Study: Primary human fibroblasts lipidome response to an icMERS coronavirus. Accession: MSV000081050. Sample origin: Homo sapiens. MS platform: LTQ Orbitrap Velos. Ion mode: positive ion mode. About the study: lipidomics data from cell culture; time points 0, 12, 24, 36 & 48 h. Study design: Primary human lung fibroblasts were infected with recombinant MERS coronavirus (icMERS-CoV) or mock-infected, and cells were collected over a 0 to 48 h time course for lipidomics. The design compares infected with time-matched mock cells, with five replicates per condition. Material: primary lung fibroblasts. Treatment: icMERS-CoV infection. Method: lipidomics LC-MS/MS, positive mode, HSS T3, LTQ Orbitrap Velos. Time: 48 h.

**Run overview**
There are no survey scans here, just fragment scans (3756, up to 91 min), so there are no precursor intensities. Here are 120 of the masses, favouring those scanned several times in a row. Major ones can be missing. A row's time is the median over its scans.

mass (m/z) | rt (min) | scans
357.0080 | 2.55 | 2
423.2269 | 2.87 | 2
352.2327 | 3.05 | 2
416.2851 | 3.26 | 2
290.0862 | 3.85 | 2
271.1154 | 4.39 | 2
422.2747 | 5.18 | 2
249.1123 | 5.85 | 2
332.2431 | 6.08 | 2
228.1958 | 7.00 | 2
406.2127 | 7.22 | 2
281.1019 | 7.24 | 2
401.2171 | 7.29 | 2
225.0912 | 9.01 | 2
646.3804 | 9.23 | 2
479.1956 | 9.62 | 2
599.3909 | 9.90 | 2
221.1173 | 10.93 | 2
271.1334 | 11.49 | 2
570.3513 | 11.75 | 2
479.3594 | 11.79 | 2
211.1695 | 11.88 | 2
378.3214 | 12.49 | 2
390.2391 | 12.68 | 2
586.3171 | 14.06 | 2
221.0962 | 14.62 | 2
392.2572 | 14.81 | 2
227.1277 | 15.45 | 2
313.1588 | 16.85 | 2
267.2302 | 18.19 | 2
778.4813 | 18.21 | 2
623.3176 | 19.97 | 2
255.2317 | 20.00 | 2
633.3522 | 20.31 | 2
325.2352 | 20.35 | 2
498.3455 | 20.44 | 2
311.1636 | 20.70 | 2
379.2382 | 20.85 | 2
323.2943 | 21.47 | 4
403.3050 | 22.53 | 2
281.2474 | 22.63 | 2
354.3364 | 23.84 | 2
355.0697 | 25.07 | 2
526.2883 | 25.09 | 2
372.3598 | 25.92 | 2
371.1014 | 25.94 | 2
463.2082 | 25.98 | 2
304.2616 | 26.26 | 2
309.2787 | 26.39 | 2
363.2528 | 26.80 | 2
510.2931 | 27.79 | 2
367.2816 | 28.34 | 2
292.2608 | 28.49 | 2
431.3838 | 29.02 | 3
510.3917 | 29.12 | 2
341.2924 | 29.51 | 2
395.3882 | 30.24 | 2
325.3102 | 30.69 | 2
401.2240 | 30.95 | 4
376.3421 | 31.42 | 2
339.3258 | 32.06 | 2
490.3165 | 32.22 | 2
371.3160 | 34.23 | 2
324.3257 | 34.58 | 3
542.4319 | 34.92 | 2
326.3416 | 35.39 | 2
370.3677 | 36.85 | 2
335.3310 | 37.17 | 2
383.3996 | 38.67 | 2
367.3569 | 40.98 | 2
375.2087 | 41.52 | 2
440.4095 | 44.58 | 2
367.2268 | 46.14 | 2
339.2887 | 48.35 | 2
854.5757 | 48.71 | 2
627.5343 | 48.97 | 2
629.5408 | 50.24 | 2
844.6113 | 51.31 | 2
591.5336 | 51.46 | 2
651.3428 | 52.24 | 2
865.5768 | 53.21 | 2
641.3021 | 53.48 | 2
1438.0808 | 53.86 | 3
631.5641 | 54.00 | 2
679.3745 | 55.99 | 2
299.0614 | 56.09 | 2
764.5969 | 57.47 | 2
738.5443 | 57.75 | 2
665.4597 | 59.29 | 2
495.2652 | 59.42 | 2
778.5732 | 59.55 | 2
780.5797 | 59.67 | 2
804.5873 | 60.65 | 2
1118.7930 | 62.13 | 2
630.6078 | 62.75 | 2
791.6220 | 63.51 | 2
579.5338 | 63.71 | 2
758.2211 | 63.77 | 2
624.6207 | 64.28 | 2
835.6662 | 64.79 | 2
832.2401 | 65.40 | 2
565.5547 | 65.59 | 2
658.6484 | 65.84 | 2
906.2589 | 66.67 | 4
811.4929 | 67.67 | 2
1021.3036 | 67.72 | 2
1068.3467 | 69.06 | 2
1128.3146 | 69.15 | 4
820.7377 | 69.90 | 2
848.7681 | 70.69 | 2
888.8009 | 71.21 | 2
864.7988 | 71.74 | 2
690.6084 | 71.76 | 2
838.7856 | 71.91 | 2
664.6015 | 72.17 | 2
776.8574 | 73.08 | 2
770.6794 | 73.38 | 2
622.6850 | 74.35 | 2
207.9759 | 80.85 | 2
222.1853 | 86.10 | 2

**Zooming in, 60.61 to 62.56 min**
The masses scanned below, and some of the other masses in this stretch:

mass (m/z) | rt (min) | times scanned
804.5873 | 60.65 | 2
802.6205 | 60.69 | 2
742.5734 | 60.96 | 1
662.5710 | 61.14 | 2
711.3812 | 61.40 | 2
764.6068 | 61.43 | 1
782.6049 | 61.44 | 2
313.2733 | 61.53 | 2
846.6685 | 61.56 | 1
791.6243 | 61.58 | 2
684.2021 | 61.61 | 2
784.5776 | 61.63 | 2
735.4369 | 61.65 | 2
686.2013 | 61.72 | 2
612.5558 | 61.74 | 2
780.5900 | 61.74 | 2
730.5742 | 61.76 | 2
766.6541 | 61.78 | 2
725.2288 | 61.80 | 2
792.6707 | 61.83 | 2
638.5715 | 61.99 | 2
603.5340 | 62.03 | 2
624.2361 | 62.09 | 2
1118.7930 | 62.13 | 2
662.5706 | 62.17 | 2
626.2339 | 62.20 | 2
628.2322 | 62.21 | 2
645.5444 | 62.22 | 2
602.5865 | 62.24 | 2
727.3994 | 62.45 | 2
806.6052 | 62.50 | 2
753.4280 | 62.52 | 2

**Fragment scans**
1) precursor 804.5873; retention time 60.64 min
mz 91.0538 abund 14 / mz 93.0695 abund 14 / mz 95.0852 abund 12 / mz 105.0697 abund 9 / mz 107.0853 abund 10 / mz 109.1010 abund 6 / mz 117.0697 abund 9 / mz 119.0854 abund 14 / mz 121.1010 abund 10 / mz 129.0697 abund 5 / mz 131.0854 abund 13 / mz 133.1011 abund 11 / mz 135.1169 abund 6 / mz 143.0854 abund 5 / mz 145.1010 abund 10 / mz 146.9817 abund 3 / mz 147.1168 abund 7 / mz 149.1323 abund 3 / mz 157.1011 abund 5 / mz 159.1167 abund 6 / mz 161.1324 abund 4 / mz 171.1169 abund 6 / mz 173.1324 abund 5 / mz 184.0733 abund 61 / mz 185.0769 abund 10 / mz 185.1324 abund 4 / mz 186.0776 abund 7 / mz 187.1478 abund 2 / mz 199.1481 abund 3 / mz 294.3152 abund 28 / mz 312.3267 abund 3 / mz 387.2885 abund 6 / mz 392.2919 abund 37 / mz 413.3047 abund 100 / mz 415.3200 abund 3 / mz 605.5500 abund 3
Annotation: Ion formula C47H83NO7P+; adduct and structure open. (p = 0.98) Class: Glycerophospholipids.

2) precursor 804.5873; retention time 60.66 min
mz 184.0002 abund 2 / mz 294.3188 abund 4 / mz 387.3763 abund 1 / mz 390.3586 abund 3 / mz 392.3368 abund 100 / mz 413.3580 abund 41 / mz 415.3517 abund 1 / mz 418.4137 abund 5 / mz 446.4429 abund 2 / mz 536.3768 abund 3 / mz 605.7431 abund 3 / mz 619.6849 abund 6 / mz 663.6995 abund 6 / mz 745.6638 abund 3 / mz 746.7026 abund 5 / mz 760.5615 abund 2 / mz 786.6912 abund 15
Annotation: Ion formula C47H83NO7P+; adduct and structure open. This scan alone may not settle the call.

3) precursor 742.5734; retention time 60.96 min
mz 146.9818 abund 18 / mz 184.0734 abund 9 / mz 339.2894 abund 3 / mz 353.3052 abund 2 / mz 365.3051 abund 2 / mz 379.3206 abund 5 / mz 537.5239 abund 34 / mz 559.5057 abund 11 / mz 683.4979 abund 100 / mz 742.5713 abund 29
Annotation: Ion formula probably C40H82NNaO7P+. (p = 0.71) Class: Glycerophospholipids.

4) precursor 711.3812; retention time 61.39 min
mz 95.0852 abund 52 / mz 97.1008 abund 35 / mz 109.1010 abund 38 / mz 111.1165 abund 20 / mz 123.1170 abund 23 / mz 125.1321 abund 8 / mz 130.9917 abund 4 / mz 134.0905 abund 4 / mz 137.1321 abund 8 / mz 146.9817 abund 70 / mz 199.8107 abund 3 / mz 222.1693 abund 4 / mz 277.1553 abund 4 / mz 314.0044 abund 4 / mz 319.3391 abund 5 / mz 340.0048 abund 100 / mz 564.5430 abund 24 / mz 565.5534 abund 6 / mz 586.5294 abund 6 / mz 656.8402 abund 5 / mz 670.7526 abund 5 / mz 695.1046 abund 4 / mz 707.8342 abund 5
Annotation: Small ions: 123.1170 C9H15+, 111.1165 C8H15+, 109.1010 C8H13+, 97.1008 C7H13+, 95.0852 C7H11+.

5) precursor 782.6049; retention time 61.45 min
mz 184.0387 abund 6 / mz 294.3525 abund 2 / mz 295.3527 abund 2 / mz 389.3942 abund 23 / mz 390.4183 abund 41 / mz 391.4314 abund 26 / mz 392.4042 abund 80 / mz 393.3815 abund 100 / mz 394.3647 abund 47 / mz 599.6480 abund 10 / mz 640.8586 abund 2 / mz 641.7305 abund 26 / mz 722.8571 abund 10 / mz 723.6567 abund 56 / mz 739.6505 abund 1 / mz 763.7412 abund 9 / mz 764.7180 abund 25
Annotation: Ion formula probably C45H85NO7P+. This scan alone may not settle the call. Some main peaks are unassigned, so the spectrum may be mixed.

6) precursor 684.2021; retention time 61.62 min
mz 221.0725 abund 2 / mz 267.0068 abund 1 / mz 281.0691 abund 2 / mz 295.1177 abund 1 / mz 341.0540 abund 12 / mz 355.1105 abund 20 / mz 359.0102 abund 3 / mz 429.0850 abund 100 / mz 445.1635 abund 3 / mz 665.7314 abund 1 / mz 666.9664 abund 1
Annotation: Likely siloxane background ion. This scan alone may not settle the call. (p = 0.93)

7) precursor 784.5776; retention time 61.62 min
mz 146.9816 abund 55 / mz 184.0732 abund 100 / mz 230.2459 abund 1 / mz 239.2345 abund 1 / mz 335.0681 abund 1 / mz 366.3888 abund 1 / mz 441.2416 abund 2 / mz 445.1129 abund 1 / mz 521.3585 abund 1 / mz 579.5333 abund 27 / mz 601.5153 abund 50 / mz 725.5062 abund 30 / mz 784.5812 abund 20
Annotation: Ion formula probably C42H84NNaO8P+. (p = 0.63) Class: Glycerophospholipids.

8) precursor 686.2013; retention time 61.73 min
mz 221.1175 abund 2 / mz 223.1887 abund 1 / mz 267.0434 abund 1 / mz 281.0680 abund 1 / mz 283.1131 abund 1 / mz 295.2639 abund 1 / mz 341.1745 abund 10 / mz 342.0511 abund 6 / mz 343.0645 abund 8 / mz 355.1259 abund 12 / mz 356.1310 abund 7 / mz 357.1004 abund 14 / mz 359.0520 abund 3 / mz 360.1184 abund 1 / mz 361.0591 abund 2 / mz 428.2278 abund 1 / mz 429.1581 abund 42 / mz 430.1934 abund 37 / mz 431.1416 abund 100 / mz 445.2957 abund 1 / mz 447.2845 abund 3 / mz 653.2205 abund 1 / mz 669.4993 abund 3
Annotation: Likely siloxane background ion. This scan alone may not settle the call. (p = 0.93)

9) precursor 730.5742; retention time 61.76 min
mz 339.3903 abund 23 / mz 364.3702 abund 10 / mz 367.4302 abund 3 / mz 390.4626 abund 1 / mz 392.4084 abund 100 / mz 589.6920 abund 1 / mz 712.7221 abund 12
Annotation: Ion formula C41H81NO7P+; adduct and structure open. This scan alone may not settle the call. Some main peaks are unassigned, so the spectrum may be mixed.

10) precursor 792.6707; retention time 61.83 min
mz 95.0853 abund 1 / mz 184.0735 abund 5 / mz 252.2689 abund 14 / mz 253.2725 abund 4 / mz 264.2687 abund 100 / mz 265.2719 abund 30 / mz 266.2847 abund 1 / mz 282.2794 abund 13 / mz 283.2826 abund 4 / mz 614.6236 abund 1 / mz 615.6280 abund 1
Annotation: Tentatively the lipid HexCer 42:2;O2 (C48H91NO8, [M+H-H2O]+). (p = 0.70)

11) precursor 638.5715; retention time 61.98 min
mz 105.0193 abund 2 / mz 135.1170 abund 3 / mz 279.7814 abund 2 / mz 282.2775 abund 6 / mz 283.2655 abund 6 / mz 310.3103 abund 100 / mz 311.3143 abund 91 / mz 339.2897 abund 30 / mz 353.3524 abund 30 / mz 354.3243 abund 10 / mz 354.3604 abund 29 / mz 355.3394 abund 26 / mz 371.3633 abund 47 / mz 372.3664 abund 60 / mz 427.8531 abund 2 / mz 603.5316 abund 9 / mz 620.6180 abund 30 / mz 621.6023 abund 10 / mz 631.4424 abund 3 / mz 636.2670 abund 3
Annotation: Ion formula probably C39H76NO5+.

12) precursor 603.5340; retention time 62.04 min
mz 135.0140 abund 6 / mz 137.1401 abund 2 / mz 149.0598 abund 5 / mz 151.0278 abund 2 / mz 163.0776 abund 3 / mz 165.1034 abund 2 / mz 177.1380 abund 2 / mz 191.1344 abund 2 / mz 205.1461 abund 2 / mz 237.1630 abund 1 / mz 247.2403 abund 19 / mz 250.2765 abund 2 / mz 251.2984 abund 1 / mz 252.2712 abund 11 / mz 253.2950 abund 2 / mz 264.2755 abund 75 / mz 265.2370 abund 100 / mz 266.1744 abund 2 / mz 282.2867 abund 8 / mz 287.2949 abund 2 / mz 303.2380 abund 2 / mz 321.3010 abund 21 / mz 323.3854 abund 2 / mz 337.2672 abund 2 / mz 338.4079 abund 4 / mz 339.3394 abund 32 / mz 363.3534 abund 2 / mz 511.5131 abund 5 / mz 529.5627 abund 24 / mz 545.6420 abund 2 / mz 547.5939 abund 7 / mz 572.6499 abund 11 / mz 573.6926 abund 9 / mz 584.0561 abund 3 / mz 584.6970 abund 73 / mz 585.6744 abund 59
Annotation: Ion formula probably C39H71O4+. Some main peaks are unassigned, so the spectrum may be mixed.

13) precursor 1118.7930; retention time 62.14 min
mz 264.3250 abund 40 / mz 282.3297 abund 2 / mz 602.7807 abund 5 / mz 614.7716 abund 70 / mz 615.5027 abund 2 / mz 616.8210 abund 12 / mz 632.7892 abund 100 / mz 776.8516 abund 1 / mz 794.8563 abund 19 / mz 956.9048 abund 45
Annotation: Ion formula C60H112NO17+; adduct and structure open. This scan alone may not settle the call. Some main peaks are unassigned, so the spectrum may be mixed.

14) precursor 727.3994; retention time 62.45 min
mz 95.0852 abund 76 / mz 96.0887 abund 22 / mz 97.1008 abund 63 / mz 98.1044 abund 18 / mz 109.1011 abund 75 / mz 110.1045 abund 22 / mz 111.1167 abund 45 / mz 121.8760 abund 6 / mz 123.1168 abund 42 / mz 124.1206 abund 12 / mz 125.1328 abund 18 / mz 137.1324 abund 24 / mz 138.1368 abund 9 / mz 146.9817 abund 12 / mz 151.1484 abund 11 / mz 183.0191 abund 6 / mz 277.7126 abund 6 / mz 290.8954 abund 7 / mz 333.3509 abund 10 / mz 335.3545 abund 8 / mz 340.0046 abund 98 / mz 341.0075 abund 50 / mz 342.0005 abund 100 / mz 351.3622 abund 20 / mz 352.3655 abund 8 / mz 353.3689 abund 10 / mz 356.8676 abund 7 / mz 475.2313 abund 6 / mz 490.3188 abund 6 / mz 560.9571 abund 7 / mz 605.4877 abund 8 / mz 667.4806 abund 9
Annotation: Candidate ion formulas, none certain: C36H59N2O13+ 0.15. Small ions: 123.1168 C9H15+, 111.1167 C8H15+, 109.1011 C8H13+, 97.1008 C7H13+, 95.0852 C7H11+.

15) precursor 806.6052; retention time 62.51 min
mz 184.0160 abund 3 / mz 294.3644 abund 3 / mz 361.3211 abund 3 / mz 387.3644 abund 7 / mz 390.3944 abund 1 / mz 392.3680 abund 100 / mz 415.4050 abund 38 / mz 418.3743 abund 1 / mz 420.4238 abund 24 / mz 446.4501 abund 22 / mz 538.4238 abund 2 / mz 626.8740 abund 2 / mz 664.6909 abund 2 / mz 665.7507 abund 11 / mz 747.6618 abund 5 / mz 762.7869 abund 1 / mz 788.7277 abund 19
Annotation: Ion formula probably C47H85NO7P+. This scan alone may not settle the call.

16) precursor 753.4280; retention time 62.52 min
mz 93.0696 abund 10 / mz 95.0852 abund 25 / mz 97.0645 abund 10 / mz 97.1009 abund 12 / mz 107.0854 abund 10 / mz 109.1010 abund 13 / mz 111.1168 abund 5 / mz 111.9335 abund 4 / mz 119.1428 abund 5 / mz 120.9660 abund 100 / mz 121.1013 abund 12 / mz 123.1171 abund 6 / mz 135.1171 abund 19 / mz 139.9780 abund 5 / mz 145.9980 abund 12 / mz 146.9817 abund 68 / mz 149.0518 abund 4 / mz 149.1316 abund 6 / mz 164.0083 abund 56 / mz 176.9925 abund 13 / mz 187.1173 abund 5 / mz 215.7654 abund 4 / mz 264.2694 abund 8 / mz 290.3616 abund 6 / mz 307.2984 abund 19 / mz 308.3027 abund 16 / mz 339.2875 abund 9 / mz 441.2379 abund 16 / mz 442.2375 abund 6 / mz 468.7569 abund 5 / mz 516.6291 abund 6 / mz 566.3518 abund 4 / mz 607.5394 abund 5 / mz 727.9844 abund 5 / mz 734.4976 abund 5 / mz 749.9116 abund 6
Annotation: Small ions: 135.1171 C10H15+, 121.1013 C9H13+, 109.1010 C8H13+, 97.1009 C7H13+, 95.0852 C7H11+.

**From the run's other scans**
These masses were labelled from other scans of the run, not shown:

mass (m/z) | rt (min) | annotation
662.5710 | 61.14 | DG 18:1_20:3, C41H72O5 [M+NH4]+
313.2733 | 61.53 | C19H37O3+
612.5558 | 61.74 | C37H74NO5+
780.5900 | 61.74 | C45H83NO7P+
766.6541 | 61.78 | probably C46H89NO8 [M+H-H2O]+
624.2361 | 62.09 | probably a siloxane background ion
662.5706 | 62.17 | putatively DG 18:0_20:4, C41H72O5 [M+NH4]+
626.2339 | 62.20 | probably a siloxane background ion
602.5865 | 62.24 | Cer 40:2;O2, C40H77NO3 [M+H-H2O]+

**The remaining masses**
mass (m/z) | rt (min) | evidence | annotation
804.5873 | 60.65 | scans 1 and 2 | C47H83NO7P+
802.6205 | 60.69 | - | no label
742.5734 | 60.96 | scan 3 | tentatively C40H82NNaO7P+
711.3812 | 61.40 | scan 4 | no label
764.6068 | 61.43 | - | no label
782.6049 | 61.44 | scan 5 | tentatively C45H85NO7P+ (the spectrum may be mixed)
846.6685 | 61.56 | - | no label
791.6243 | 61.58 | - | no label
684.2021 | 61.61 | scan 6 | probably a siloxane background ion
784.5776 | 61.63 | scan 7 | tentatively C42H84NNaO8P+
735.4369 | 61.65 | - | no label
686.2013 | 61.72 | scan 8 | probably a siloxane background ion
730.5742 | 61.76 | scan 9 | probably C41H81NO7P+ (the spectrum may be mixed)
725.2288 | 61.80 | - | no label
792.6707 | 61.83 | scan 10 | tentatively HexCer 42:2;O2, C48H91NO8 [M+H-H2O]+
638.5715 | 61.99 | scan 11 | tentatively C39H76NO5+
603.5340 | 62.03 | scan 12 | tentatively C39H71O4+ (the spectrum may be mixed)
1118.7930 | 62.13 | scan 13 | probably C60H112NO17+ (the spectrum may be mixed)
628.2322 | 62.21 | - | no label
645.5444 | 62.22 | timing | probably [M+H]+ of the molecule that gives 662.5706 (putatively DG 18:0_20:4)
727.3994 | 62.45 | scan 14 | no label
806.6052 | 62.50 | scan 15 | tentatively C47H85NO7P+
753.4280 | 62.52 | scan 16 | no label

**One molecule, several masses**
- At 62.17 min, 2 masses probably come from one molecule, putatively DG 18:0_20:4 (C41H72O5): 662.5706 [M+NH4]+ and 645.5444 [M+H]+.